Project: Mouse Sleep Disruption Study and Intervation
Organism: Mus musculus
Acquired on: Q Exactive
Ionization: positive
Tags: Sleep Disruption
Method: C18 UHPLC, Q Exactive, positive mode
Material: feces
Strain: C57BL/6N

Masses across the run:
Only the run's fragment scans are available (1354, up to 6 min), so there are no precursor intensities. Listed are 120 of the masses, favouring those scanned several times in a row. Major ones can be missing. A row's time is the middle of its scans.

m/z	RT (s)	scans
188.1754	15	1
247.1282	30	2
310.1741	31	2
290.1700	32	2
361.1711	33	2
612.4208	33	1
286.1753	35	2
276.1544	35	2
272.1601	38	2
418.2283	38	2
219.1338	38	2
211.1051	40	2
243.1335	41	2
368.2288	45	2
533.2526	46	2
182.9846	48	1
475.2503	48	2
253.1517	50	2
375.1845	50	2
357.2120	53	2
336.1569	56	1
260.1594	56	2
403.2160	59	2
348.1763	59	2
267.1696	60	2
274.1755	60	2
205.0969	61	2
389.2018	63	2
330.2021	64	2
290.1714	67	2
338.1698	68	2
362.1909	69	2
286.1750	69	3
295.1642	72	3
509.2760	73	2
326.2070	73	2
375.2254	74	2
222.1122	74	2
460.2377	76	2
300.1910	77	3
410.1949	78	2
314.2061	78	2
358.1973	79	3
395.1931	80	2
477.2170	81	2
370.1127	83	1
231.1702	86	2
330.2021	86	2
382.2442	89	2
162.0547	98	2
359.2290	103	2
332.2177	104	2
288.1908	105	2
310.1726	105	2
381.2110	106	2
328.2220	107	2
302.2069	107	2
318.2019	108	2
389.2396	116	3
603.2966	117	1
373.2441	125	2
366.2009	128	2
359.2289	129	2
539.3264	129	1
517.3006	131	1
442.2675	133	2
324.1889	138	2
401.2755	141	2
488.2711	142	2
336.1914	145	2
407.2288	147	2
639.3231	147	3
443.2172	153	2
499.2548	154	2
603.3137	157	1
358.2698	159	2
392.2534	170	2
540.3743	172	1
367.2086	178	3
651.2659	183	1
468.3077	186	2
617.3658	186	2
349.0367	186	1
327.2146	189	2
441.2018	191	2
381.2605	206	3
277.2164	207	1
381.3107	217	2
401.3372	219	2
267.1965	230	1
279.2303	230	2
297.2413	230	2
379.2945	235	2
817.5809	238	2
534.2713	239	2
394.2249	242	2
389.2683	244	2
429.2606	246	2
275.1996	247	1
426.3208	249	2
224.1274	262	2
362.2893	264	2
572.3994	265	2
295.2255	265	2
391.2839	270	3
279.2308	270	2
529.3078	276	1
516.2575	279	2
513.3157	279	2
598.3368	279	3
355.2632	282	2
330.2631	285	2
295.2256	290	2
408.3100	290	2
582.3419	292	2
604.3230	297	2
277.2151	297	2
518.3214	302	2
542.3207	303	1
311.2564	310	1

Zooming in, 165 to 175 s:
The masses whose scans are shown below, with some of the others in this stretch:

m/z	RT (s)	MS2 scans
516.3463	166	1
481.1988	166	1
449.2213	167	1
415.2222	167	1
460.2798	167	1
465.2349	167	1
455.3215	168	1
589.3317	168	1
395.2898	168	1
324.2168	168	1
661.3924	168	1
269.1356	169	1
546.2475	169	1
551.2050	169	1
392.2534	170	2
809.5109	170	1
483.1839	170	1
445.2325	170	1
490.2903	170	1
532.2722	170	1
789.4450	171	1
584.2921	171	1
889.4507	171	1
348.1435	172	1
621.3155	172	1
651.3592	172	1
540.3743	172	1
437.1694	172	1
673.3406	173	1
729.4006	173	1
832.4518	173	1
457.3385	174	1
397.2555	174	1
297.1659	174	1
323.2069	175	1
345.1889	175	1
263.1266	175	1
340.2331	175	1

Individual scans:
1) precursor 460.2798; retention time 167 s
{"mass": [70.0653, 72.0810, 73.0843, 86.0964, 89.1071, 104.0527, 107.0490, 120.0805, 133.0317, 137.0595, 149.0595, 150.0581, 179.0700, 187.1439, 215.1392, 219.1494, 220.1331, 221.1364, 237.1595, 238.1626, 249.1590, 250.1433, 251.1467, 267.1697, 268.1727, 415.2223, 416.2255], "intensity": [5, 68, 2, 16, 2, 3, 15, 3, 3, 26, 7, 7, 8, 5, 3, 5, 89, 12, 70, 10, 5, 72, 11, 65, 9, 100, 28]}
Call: Neutral losses: C2H7N to 415.2223. By mass alone: 86.0964 C5H12N+, 72.0810 C4H10N+, 70.0653 C4H8N+. Possible markers: 86.0964 (leucine or isoleucine immonium). Tentative formulas, best first: C25H38N3O5+, score 0.21.

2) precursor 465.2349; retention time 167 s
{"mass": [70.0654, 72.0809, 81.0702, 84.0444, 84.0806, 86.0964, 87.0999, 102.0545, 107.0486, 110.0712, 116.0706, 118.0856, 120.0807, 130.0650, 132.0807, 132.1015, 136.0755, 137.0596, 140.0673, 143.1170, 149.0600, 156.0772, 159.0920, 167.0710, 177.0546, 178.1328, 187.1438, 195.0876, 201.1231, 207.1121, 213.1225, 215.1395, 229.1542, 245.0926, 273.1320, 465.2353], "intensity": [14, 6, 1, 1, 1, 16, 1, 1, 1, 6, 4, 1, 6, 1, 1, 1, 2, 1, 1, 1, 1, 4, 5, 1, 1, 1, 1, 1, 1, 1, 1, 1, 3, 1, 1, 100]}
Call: Ion formula probably C25H34N2NaO5+. Another ion of the same compound would help confirm this.
Fragment ions:
  70.0654 = C4H8N+
  72.0809 = C4H10N+
  84.0444 = C4H6NO+
  84.0806 = C5H10N+
  86.0964 = C5H12N+
  102.0545 = C4H8NO2+
  116.0706 = C5H10NO2+
  118.0856 = C5H12NO2+
  120.0807 = C8H10N+
  130.0650 = C9H8N+
  132.0807 = C9H10N+
  136.0755 = C8H10NO+
  137.0596 = C8H9O2+
  140.0673 = C5H11NNaO2+
  143.1170 = C7H15N2O+
  149.0600 = C9H9O2+
  156.0772 = C9H11NNa+
  159.0920 = C10H11N2+
  167.0710 = C9H11O3+
  177.0546 = C10H9O3+
  187.1438 = C9H19N2O2+
  201.1231 = C9H17N2O3+
  207.1121 = C11H15N2O2+
  213.1225 = C10H17N2O3+
  229.1542 = C11H21N2O3+
  465.2353 = C25H34N2NaO5+ precursor

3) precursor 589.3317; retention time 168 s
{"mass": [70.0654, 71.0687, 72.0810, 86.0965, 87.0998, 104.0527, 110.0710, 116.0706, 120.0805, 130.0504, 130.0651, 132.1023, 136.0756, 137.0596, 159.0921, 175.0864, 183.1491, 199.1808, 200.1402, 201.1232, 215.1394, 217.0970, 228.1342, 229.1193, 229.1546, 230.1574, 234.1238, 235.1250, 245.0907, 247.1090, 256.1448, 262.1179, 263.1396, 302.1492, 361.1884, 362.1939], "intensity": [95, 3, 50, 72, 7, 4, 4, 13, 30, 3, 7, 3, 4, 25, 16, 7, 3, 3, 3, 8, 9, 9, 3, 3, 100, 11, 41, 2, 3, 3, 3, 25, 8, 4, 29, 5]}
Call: By mass alone: 130.0651 C9H8N+, 120.0805 C8H10N+, 116.0706 C5H10NO2+, 86.0965 C5H12N+, 72.0810 C4H10N+, 70.0654 C4H8N+. Possible markers: 120.0805 (phenylalanine immonium), 86.0965 (leucine or isoleucine immonium), 70.0654 (proline immonium).

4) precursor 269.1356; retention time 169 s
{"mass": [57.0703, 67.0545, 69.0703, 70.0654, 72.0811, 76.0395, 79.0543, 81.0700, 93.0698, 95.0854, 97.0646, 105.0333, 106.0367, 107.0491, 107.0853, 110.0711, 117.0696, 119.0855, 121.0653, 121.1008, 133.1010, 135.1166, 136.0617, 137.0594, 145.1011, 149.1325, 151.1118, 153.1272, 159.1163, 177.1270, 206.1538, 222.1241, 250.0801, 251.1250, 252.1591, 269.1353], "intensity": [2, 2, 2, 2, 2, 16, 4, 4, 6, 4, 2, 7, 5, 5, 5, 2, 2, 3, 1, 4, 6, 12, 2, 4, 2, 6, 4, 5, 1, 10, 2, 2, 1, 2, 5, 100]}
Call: Neutral losses: H2O to 251.1250. By mass alone: 159.1163 C12H15+, 145.1011 C11H13+, 133.1010 C10H13+, 119.0855 C9H11+, 117.0696 C9H9+, 107.0853 C8H11+, 95.0854 C7H11+, 93.0698 C7H9+, 81.0700 C6H9+, 79.0543 C6H7+, 76.0395 C2H6NO2+, 72.0811 C4H10N+, 70.0654 C4H8N+, 69.0703 C5H9+, 67.0545 C5H7+, 57.0703 C4H9+.

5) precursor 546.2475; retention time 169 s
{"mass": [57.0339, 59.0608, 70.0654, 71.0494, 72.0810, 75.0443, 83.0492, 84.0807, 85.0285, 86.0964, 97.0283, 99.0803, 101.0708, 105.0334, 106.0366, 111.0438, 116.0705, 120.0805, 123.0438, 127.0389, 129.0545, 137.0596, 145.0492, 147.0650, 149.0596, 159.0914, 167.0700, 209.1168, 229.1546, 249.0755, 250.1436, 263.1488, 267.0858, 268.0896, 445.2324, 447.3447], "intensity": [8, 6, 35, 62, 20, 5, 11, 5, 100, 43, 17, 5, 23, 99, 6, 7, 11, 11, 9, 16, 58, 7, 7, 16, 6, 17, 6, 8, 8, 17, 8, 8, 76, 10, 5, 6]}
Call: By mass alone: 159.0914 C10H11N2+, 120.0805 C8H10N+, 116.0705 C5H10NO2+, 101.0708 C4H9N2O+, 86.0964 C5H12N+, 85.0285 C4H5O2+, 84.0807 C5H10N+, 83.0492 C5H7O+, 75.0443 C3H7O2+, 72.0810 C4H10N+, 71.0494 C4H7O+, 70.0654 C4H8N+, 59.0608 C2H7N2+, 57.0339 C3H5O+. Possible markers: 159.0914 (tryptophan immonium), 86.0964 (leucine or isoleucine immonium), 70.0654 (proline immonium).

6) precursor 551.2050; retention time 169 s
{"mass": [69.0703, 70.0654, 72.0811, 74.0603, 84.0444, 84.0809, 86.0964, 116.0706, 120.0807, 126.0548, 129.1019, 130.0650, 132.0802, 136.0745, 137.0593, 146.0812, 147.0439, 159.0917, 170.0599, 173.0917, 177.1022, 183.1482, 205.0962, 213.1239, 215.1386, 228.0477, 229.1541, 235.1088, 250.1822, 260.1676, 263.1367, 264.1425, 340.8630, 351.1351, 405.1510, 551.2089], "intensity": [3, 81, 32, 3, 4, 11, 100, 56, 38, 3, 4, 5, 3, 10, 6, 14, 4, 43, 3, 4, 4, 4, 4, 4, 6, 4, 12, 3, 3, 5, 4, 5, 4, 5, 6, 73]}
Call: By mass alone: 159.0917 C10H11N2+, 146.0812 C6H12NO3+, 130.0650 C9H8N+, 120.0807 C8H10N+, 116.0706 C5H10NO2+, 86.0964 C5H12N+, 84.0809 C5H10N+, 72.0811 C4H10N+, 70.0654 C4H8N+. Possible markers: 159.0917 (tryptophan immonium), 120.0807 (phenylalanine immonium), 86.0964 (leucine or isoleucine immonium). Tentative formulas, best first: C26H35N2O9S+, score 0.09.

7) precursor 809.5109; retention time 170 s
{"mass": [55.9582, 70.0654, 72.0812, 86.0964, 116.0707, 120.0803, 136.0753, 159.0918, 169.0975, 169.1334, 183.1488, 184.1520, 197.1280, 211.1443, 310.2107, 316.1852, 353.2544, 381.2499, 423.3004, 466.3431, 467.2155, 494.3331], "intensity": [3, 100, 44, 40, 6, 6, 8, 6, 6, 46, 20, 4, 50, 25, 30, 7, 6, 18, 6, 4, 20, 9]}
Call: By mass alone: 159.0918 C10H11N2+, 120.0803 C8H10N+, 116.0707 C5H10NO2+, 86.0964 C5H12N+, 72.0812 C4H10N+, 70.0654 C4H8N+. Possible markers: 86.0964 (leucine or isoleucine immonium), 70.0654 (proline immonium).

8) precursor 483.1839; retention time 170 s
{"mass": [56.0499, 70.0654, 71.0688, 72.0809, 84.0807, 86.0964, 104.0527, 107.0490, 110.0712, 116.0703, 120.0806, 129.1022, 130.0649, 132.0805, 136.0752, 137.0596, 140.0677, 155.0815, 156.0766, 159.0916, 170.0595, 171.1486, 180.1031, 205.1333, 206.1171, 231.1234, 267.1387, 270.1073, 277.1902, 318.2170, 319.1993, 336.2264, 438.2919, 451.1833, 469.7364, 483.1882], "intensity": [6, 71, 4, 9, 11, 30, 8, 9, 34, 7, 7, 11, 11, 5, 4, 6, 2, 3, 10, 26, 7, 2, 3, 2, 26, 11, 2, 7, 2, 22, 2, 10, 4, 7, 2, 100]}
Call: By mass alone: 159.0916 C10H11N2+, 132.0805 C9H10N+, 130.0649 C9H8N+, 120.0806 C8H10N+, 116.0703 C5H10NO2+, 86.0964 C5H12N+, 84.0807 C5H10N+, 72.0809 C4H10N+, 70.0654 C4H8N+, 56.0499 C3H6N+. Possible markers: 159.0916 (tryptophan immonium), 130.0649 (indole methylene), 86.0964 (leucine or isoleucine immonium).

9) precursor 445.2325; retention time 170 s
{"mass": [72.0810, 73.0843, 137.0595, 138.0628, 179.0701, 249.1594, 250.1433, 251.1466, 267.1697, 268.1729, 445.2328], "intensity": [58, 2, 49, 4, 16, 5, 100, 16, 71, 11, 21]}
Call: Tentatively JBIR-94, COc1cc(CCC(=O)NCCCCNC(=O)CCc2ccc(O)c(OC)c2)ccc1O (C24H32N2O6, [M+H]+).
Fragment ions:
  72.0810 = C4H10N+
  137.0595 = C8H9O2+
  179.0701 = C10H11O3+
  249.1594 = C14H21N2O2+
  250.1433 = C14H20NO3+
  267.1697 = C14H23N2O3+
  445.2328 = C24H33N2O6+ precursor
Possible structures for C24H32N2O6 [M+H]+ (probability):
  JBIR-94, COc1cc(CCC(=O)NCCCCNC(=O)CCc2ccc(O)c(OC)c2)ccc1O (0.70)
  not listed (0.30)

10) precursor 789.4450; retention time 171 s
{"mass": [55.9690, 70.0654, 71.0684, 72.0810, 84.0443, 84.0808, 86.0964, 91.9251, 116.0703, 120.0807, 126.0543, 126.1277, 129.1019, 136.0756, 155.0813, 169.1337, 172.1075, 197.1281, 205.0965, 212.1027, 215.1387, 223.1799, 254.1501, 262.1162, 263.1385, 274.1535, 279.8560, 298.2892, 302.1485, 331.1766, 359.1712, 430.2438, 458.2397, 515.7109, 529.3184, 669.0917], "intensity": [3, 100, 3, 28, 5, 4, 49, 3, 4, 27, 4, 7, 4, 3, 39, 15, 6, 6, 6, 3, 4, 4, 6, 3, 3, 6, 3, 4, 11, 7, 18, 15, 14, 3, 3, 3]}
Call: By mass alone: 172.1075 C7H14N3O2+, 169.1337 C9H17N2O+, 126.1277 C8H16N+, 120.0807 C8H10N+, 86.0964 C5H12N+, 72.0810 C4H10N+, 70.0654 C4H8N+. Possible markers: 120.0807 (phenylalanine immonium), 86.0964 (leucine or isoleucine immonium), 70.0654 (proline immonium).

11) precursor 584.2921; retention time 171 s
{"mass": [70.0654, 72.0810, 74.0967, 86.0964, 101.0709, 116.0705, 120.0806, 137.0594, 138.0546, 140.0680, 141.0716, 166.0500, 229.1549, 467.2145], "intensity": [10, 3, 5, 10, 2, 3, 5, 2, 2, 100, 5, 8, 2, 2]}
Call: By mass alone: 86.0964 C5H12N+, 70.0654 C4H8N+. Tentative formulas, best first: C29H43N3NaO8+, score 0.08.

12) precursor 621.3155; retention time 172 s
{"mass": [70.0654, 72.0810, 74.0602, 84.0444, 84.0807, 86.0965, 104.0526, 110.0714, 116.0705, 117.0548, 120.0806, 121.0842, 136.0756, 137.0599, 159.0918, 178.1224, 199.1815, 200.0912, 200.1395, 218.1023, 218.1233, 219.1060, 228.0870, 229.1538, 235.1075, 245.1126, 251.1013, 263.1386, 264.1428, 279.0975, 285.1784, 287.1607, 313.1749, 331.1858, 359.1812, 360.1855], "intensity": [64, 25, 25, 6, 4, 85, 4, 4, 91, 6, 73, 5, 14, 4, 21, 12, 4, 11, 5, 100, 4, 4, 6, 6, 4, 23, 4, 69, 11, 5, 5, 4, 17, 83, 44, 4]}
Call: Ion C30H45N4O10+, likely [M+H]+ of C30H44N4O10; structure open.
Fragment ions:
  70.0654 = C4H8N+
  72.0810 = C4H10N+
  74.0602 = C3H8NO+
  84.0444 = C4H6NO+
  84.0807 = C5H10N+
  86.0965 = C5H12N+
  110.0714 = C5H8N3+
  116.0705 = C5H10NO2+
  117.0548 = C5H9O3+
  120.0806 = C8H10N+
  136.0756 = C8H10NO+
  159.0918 = C10H11N2+
  178.1224 = C11H16NO+
  200.0912 = C9H14NO4+
  200.1395 = C9H18N3O2+
  218.1023 = C9H16NO5+
  228.0870 = C10H14NO5+
  229.1538 = C11H21N2O3+
  245.1126 = C10H17N2O5+
  251.1013 = C12H15N2O4+
  263.1386 = C14H19N2O3+
  279.0975 = C13H15N2O5+
  287.1607 = C13H23N2O5+
  313.1749 = C15H25N2O5+
  331.1858 = C15H27N2O6+
  359.1812 = C16H27N2O7+

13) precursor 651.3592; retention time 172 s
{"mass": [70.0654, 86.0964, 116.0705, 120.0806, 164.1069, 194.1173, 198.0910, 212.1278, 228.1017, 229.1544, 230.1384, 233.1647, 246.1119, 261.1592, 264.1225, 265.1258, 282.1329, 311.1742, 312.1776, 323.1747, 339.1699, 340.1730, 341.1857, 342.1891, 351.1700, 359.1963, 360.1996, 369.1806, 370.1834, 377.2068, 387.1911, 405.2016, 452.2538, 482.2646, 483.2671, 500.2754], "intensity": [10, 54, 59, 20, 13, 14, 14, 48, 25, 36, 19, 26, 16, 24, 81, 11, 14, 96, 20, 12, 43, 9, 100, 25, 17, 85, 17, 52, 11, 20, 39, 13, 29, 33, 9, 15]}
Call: Ion formula probably C32H51N4O10+.
Fragment ions:
  70.0654 = C4H8N+
  86.0964 = C5H12N+
  116.0705 = C5H10NO2+
  120.0806 = C8H10N+
  164.1069 = C10H14NO+
  194.1173 = C11H16NO2+
  198.0910 = C13H12NO+
  212.1278 = C11H18NO3+
  228.1017 = C14H14NO2+
  229.1544 = C11H21N2O3+
  230.1384 = C11H20NO4+
  233.1647 = C14H21N2O+
  246.1119 = C14H16NO3+
  261.1592 = C15H21N2O2+
  264.1225 = C14H18NO4+
  282.1329 = C14H20NO5+
  311.1742 = C19H23N2O2+
  323.1747 = C20H23N2O2+
  339.1699 = C20H23N2O3+
  341.1857 = C20H25N2O3+
  351.1700 = C21H23N2O3+
  359.1963 = C20H27N2O4+
  369.1806 = C21H25N2O4+
  377.2068 = C20H29N2O5+
  387.1911 = C21H27N2O5+
  405.2016 = C21H29N2O6+
  500.2754 = C27H38N3O6+

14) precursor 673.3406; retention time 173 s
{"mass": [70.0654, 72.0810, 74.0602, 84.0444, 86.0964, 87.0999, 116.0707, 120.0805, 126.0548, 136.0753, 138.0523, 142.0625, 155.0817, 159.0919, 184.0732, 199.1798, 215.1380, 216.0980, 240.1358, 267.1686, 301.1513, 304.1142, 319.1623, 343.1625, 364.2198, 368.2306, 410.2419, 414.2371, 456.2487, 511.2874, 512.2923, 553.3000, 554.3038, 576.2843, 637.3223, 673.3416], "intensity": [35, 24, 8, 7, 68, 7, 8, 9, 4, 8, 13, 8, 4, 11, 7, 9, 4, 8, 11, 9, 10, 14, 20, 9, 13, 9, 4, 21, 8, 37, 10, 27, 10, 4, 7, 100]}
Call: Ion formula probably C32H50N4NaO10+.
Fragment ions:
  70.0654 = C4H8N+
  72.0810 = C4H10N+
  74.0602 = C3H8NO+
  84.0444 = C4H6NO+
  86.0964 = C5H12N+
  116.0707 = C5H10NO2+
  120.0805 = C8H10N+
  126.0548 = C6H8NO2+
  136.0753 = C8H10NO+
  138.0523 = C5H9NNaO2+
  142.0625 = C8H9NNa+
  155.0817 = C7H11N2O2+
  159.0919 = C10H11N2+
  199.1798 = C11H23N2O+
  215.1380 = C10H19N2O3+
  240.1358 = C14H19NNaO+
  364.2198 = C17H31N3NaO4+
  673.3416 = C32H50N4NaO10+ precursor

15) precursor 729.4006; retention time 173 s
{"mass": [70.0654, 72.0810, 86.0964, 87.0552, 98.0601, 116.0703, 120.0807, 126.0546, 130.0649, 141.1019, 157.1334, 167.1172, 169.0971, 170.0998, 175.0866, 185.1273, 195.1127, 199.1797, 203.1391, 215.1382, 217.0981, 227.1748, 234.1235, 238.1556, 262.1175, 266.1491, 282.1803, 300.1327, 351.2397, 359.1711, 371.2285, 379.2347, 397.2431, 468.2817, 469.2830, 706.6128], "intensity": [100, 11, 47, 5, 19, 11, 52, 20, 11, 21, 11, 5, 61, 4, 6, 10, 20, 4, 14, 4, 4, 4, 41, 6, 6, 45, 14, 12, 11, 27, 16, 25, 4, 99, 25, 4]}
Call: By mass alone: 130.0649 C9H8N+, 120.0807 C8H10N+, 116.0703 C5H10NO2+, 98.0601 C5H8NO+, 86.0964 C5H12N+, 72.0810 C4H10N+, 70.0654 C4H8N+. Possible markers: 120.0807 (phenylalanine immonium), 86.0964 (leucine or isoleucine immonium), 70.0654 (proline immonium).

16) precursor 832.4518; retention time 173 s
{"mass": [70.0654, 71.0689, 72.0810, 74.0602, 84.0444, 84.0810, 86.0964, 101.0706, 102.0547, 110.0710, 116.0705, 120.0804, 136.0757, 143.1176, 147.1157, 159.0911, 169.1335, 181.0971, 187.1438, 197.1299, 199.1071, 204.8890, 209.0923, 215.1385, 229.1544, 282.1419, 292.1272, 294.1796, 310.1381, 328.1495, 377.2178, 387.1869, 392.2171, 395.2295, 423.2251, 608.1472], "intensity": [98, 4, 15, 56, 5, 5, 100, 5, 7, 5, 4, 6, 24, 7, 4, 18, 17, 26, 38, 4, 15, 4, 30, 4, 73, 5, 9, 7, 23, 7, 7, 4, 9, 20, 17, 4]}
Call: By mass alone: 159.0911 C10H11N2+, 136.0757 C8H10NO+, 120.0804 C8H10N+, 102.0547 C4H8NO2+, 86.0964 C5H12N+, 84.0444 C4H6NO+, 74.0602 C3H8NO+, 72.0810 C4H10N+, 70.0654 C4H8N+. Possible markers: 159.0911 (tryptophan immonium), 136.0757 (tyrosine immonium), 86.0964 (leucine or isoleucine immonium).

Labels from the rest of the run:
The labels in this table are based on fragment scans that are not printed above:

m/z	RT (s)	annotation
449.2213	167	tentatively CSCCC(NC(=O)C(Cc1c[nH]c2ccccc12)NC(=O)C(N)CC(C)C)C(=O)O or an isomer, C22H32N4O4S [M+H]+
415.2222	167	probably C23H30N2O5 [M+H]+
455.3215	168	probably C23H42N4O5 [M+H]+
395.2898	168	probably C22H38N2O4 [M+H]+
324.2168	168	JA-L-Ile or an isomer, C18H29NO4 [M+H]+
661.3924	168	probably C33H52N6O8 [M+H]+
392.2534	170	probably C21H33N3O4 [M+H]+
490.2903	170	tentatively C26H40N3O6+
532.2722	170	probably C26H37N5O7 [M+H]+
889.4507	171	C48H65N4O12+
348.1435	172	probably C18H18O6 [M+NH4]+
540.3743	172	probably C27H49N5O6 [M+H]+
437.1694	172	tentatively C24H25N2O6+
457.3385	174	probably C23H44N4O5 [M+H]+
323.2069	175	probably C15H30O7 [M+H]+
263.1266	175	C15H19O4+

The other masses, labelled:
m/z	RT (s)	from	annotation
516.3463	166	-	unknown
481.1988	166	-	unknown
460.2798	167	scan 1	unknown
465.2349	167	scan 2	tentatively C25H34N2NaO5+
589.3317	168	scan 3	unknown
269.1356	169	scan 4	unknown
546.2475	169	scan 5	unknown
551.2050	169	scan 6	unknown
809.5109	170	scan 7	unknown
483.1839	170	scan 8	unknown
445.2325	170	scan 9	tentatively JBIR-94, C24H32N2O6 [M+H]+
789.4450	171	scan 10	unknown
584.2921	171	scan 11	unknown
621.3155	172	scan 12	probably C30H44N4O10 [M+H]+
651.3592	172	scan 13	tentatively C32H51N4O10+
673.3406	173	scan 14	tentatively C32H50N4NaO10+
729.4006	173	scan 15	unknown
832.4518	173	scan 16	unknown
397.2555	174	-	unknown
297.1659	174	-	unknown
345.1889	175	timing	probably [M+Na]+ of the molecule that gives 323.2069 (C15H30O7)
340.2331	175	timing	probably [M+NH4]+ of the molecule that gives 323.2069 (C15H30O7)

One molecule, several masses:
- At 175 s, 3 masses probably come from one molecule, C15H30O7: 323.2069 [M+H]+, 345.1889 [M+Na]+ and 340.2331 [M+NH4]+.